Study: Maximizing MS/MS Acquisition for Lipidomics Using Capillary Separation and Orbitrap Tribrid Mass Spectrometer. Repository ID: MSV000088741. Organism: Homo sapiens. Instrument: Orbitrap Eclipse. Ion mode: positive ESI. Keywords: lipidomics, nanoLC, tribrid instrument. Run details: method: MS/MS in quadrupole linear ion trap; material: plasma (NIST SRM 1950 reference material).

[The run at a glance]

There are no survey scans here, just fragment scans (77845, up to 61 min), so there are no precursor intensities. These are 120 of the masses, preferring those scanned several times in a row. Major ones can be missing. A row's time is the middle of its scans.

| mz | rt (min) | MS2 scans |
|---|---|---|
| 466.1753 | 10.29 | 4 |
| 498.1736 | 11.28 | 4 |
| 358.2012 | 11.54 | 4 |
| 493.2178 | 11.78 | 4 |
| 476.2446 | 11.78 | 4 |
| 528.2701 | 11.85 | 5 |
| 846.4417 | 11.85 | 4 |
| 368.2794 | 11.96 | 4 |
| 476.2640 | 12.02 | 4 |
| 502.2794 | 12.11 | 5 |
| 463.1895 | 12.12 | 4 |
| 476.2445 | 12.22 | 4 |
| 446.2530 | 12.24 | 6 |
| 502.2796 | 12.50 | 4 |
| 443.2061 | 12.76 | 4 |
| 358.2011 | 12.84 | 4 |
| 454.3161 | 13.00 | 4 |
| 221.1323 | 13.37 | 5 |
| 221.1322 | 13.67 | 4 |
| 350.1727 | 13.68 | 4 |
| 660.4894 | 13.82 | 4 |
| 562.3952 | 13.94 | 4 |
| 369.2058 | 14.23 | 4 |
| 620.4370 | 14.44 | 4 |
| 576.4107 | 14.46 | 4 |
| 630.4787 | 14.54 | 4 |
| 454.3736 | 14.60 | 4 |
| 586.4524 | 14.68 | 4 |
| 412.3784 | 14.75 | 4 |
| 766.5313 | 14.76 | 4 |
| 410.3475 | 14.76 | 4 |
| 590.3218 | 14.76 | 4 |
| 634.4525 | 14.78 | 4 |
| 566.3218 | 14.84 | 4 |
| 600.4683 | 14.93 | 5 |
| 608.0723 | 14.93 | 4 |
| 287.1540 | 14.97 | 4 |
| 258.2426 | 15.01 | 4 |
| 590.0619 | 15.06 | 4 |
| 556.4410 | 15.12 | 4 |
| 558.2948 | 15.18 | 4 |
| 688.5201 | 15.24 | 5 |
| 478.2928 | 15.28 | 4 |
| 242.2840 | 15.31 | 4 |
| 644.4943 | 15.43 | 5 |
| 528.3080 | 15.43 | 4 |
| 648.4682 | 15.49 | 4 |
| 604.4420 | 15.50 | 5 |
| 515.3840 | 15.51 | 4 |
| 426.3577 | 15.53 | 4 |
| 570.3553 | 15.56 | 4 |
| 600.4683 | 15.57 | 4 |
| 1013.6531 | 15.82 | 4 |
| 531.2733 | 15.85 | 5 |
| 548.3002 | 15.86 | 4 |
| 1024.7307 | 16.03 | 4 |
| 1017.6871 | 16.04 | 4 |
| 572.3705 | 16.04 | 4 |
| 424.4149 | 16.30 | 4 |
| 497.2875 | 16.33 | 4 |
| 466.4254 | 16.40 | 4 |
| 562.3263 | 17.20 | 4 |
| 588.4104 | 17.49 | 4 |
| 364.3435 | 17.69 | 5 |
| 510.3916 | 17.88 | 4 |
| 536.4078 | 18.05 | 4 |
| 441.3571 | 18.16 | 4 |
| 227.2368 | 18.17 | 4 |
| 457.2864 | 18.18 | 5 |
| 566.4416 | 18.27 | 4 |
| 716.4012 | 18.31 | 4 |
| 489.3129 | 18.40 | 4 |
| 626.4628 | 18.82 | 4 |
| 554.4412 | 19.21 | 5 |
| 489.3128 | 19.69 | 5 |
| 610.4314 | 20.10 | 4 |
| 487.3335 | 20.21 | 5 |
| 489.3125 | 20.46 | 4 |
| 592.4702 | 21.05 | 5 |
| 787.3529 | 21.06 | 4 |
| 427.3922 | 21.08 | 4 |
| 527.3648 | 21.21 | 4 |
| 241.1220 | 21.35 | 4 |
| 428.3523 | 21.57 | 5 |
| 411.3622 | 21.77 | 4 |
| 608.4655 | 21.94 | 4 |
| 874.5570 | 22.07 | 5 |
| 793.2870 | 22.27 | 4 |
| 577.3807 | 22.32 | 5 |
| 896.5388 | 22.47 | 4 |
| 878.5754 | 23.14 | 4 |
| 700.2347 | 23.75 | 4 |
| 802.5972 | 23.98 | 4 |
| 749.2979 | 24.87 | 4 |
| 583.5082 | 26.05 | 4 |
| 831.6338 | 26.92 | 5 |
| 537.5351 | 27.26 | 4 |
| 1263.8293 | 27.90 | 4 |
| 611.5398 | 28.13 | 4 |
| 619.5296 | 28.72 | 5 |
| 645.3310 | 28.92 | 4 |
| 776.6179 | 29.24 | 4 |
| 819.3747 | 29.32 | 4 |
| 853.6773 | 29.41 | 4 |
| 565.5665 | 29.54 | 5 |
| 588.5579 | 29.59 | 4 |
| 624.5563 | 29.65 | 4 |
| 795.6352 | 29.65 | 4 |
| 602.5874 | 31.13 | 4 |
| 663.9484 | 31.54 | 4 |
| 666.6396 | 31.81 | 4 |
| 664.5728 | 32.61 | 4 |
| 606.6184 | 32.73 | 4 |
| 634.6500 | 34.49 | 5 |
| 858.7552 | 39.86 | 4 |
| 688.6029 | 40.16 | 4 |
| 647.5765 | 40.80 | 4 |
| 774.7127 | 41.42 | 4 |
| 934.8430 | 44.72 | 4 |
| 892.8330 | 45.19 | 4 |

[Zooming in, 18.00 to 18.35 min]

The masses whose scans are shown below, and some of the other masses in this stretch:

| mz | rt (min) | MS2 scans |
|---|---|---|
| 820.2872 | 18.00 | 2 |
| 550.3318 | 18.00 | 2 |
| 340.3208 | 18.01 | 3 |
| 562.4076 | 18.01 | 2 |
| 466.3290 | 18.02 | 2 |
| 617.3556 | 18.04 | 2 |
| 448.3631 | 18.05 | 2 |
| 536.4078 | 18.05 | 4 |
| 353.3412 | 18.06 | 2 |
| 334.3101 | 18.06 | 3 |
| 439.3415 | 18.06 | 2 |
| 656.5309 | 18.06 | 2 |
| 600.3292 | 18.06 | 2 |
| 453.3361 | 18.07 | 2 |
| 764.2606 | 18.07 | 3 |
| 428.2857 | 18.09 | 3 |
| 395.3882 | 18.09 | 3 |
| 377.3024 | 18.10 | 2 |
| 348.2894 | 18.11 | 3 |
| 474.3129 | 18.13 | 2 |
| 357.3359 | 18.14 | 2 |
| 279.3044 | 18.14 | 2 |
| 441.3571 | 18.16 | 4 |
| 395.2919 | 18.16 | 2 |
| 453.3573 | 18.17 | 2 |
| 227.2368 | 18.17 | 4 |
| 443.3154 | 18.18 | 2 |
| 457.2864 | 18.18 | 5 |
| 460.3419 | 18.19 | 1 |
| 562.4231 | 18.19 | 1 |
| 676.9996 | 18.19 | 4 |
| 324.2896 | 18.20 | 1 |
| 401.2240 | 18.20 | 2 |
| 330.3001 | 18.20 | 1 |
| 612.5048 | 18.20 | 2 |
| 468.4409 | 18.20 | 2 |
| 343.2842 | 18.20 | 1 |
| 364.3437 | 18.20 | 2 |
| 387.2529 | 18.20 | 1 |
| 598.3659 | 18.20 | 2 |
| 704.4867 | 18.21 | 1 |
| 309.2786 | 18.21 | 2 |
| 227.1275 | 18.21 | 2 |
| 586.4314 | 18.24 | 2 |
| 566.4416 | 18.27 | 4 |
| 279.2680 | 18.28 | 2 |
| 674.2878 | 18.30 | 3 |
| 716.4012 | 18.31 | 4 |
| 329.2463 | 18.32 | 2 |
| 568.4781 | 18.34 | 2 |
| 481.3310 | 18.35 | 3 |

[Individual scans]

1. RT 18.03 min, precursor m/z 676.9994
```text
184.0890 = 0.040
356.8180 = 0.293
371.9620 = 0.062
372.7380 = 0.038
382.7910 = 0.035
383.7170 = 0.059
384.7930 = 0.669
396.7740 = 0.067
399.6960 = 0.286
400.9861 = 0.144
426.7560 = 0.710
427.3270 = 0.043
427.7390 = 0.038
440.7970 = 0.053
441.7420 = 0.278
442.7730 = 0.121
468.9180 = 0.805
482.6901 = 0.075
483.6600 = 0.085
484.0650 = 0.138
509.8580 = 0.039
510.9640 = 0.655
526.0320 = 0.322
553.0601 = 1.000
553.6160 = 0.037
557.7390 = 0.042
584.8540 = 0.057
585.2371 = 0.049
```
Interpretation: Likely inorganic or metal-containing ion.

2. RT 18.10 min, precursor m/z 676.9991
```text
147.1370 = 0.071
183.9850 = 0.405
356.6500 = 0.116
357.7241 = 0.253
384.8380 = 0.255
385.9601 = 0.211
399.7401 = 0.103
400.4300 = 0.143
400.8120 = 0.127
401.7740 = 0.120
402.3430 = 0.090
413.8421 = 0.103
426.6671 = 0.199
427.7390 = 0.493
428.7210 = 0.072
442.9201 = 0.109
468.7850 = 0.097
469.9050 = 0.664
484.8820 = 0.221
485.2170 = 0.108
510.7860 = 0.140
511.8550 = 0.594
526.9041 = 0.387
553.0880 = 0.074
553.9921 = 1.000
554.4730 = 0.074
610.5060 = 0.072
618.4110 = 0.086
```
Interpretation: Likely inorganic or metal-containing ion.

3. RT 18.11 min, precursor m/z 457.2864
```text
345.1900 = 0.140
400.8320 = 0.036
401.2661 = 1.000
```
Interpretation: Tentative composition C28H42O3P+. This scan alone may not settle the call. Some main peaks are unassigned, so the spectrum may be mixed.

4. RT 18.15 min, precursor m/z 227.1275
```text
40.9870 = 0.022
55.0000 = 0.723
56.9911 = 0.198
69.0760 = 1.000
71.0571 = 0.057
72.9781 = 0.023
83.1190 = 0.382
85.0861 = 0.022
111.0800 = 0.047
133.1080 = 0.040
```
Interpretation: The ion is C12H19O4+. This scan alone may not settle the call. Some main peaks are unassigned, so the spectrum may be mixed.

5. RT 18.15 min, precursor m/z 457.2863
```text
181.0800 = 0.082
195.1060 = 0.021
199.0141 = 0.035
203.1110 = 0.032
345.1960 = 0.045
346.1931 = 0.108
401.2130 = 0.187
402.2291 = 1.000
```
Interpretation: Tentative composition C28H42O3P+. This scan alone may not settle the call.

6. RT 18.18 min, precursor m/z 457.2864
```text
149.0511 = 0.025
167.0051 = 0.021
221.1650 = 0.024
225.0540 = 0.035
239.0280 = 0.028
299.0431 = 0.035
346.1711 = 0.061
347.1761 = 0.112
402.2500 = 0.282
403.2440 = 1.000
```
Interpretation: Tentative composition C28H42O3P+. This scan alone may not settle the call. Some main peaks are unassigned, so the spectrum may be mixed.

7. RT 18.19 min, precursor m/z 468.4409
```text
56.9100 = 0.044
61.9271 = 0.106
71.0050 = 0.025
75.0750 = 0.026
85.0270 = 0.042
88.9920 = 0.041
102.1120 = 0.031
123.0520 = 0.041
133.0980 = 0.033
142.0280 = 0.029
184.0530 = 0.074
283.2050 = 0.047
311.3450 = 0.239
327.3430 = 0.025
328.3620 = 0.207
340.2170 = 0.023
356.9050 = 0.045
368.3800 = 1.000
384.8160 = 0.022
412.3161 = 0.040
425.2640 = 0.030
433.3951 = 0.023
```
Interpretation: The ion is C29H58NO3+. This scan alone may not settle the call. Some main peaks are unassigned, so the spectrum may be mixed.

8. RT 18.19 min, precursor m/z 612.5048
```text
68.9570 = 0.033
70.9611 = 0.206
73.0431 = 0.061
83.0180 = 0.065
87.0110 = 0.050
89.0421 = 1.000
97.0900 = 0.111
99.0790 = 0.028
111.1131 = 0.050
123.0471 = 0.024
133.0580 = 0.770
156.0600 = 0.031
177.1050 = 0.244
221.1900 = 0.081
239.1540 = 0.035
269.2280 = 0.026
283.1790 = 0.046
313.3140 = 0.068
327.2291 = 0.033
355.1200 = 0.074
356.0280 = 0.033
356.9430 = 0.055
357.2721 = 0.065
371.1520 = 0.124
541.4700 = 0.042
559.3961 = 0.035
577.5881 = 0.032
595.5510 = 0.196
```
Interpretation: The ion is C32H70NO9+. This scan alone may not settle the call. Some main peaks are unassigned, so the spectrum may be mixed.

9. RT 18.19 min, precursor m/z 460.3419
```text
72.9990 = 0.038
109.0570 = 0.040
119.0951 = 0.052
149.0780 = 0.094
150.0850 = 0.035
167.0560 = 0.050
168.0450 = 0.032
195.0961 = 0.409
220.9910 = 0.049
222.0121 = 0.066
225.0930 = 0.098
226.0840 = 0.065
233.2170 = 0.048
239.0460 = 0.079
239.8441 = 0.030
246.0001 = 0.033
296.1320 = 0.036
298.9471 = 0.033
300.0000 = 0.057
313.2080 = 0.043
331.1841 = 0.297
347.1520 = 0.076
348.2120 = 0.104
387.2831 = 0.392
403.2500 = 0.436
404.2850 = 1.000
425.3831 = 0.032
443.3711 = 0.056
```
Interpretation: Tentative composition C28H46NO4+. Some main peaks are unassigned, so the spectrum may be mixed.

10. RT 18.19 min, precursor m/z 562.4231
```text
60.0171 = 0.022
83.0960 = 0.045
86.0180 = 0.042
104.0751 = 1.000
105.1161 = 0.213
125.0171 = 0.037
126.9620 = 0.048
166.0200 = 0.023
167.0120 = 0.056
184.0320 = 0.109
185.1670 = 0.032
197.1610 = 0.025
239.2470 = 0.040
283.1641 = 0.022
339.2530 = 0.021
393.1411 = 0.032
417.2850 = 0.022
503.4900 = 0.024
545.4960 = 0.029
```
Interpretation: Tentative composition C30H61NO6P+.

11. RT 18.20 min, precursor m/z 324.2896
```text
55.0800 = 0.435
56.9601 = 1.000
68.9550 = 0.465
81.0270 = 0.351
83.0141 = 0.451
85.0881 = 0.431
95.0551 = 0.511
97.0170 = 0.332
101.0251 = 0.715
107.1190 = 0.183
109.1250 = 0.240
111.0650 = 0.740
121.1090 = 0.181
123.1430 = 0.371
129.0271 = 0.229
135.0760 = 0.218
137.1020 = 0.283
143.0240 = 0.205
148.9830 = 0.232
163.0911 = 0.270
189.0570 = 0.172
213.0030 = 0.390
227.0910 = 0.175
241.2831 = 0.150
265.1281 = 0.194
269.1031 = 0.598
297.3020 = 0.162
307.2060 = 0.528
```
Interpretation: Tentative composition C20H38NO2+. Some main peaks are unassigned, so the spectrum may be mixed.

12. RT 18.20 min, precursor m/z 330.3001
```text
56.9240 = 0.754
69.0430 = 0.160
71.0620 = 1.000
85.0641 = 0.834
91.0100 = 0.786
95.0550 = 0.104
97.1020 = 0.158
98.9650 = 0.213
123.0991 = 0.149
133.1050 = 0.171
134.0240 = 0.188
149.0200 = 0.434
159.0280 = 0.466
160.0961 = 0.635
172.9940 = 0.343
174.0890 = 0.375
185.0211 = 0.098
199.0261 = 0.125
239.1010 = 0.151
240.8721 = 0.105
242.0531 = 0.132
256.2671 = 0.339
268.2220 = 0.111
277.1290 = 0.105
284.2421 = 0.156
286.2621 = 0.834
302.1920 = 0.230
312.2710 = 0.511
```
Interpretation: Tentative composition C19H40NO3+. Some main peaks are unassigned, so the spectrum may be mixed.

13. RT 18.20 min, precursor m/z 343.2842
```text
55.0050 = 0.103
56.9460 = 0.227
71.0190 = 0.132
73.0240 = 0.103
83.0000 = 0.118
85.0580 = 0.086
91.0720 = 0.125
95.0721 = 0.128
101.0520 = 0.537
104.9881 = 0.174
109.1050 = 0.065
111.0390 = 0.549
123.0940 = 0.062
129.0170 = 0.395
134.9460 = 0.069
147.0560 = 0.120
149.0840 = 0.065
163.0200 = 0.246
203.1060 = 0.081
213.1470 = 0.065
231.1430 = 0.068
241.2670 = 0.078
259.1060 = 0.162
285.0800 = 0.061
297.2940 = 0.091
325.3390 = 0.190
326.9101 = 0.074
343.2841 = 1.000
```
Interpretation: The ion is C20H39O4+. This scan alone may not settle the call. Some main peaks are unassigned, so the spectrum may be mixed.

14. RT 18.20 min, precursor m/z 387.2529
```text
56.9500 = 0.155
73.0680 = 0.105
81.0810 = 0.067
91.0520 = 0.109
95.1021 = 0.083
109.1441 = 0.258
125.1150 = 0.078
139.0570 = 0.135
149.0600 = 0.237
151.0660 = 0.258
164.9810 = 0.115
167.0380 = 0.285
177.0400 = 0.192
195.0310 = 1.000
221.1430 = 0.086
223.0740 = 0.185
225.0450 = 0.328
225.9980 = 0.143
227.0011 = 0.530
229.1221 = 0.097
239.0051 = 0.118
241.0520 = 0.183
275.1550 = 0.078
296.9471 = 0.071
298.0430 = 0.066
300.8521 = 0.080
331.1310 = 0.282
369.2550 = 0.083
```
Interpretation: Tentative composition C24H35O4+. Some main peaks are unassigned, so the spectrum may be mixed.

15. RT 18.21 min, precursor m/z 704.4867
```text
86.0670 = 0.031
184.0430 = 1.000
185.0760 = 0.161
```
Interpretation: Tentative composition C37H71NO9P+. Class: Glycerophospholipids. This scan alone may not settle the call.

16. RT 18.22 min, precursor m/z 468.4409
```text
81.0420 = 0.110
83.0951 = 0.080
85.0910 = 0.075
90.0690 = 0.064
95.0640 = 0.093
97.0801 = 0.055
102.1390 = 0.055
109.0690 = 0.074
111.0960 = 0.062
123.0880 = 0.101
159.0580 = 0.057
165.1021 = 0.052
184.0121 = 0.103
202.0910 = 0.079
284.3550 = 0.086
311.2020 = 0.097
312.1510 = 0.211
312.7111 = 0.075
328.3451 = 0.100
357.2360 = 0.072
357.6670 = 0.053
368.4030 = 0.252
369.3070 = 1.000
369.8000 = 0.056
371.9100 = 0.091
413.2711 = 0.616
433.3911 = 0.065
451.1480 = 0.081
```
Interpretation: The ion is C29H58NO3+. This scan alone may not settle the call. Some main peaks are unassigned, so the spectrum may be mixed.

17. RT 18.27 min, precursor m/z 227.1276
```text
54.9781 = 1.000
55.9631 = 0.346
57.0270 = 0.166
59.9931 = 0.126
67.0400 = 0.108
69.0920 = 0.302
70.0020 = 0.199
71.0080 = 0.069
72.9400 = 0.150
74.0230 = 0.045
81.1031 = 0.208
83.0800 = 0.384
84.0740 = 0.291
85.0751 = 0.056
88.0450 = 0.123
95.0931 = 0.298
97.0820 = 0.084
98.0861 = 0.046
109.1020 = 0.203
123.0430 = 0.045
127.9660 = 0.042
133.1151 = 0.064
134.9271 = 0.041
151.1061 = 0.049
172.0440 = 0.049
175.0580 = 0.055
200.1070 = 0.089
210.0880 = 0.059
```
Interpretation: The ion is C12H19O4+. This scan alone may not settle the call. Some main peaks are unassigned, so the spectrum may be mixed.

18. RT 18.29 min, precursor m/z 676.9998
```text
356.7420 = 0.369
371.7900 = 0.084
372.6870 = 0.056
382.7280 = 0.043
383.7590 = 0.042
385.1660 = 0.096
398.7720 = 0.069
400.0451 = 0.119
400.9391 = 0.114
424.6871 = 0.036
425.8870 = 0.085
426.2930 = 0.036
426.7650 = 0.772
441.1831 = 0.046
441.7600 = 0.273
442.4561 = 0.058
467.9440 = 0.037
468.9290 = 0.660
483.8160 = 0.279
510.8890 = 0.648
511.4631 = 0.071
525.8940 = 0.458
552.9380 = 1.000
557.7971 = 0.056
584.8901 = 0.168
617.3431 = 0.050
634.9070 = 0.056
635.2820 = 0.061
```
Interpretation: Likely inorganic or metal-containing ion.

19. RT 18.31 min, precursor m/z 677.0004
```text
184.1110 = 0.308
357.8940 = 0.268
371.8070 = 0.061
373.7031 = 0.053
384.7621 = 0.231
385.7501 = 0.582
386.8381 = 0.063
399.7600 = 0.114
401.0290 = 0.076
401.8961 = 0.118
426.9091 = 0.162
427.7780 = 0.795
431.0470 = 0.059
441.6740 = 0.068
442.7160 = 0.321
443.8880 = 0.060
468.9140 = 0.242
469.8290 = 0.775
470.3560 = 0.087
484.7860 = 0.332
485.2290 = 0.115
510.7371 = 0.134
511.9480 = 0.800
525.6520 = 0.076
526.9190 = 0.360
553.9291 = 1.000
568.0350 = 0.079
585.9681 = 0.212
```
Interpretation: Likely inorganic or metal-containing ion.

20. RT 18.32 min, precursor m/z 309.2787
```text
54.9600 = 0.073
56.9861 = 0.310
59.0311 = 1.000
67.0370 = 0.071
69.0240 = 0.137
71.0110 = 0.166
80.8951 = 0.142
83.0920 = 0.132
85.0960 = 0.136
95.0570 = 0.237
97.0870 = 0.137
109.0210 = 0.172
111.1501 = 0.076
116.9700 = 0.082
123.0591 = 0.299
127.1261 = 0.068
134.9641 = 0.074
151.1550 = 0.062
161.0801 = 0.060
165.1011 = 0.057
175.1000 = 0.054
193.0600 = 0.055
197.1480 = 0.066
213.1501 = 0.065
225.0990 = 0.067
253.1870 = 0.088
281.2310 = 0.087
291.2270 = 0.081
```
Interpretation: Tentative composition C20H37O2+.

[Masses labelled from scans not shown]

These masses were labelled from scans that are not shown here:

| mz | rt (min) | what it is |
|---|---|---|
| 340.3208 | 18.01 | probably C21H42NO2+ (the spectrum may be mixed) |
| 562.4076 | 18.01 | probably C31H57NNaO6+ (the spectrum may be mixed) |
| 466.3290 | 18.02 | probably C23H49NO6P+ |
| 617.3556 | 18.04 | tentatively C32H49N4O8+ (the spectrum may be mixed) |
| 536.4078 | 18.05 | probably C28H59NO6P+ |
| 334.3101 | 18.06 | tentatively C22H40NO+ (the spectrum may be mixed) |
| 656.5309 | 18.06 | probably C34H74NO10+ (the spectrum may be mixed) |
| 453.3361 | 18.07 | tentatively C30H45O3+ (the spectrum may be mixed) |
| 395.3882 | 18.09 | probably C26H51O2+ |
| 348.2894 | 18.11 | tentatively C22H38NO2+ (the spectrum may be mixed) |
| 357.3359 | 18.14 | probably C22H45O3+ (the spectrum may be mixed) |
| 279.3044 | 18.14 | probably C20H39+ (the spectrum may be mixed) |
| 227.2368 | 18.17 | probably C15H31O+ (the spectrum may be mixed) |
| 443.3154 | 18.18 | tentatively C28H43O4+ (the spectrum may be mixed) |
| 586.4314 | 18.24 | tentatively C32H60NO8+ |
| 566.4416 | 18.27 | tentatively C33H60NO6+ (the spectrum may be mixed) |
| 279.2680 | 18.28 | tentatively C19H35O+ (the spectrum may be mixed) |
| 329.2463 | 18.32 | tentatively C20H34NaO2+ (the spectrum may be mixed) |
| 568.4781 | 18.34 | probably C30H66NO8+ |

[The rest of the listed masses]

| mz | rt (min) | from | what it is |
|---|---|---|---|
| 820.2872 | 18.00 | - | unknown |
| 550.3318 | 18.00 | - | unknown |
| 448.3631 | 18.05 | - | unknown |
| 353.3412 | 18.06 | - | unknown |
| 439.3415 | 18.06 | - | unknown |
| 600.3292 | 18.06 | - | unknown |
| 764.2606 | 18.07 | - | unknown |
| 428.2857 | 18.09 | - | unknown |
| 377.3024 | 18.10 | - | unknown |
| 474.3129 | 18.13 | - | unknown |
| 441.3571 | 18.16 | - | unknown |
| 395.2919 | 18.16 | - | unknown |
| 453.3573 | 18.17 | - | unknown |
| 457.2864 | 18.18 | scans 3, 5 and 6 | tentatively C28H42O3P+ (the spectrum may be mixed) |
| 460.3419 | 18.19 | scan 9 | tentatively C28H46NO4+ (the spectrum may be mixed) |
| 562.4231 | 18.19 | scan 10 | tentatively C30H61NO6P+ |
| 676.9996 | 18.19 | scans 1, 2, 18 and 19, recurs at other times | probably an inorganic or metal-containing ion (perhaps background, or a peak's tail) |
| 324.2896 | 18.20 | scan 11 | tentatively C20H38NO2+ (the spectrum may be mixed) |
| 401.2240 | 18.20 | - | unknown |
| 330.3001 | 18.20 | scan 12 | tentatively C19H40NO3+ (the spectrum may be mixed) |
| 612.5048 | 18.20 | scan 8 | probably C32H70NO9+ (the spectrum may be mixed) |
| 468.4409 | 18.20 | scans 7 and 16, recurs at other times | probably C29H58NO3+ (the spectrum may be mixed) (perhaps background, or a peak's tail) |
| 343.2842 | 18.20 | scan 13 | probably C20H39O4+ (the spectrum may be mixed) |
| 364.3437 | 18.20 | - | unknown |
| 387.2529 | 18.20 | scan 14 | tentatively C24H35O4+ (the spectrum may be mixed) |
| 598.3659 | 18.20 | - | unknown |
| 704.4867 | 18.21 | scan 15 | tentatively C37H71NO9P+ |
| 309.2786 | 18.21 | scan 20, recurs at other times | tentatively C20H37O2+ (perhaps background, or a peak's tail) |
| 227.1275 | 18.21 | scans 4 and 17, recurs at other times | probably C12H19O4+ (the spectrum may be mixed) (perhaps background, or a peak's tail) |
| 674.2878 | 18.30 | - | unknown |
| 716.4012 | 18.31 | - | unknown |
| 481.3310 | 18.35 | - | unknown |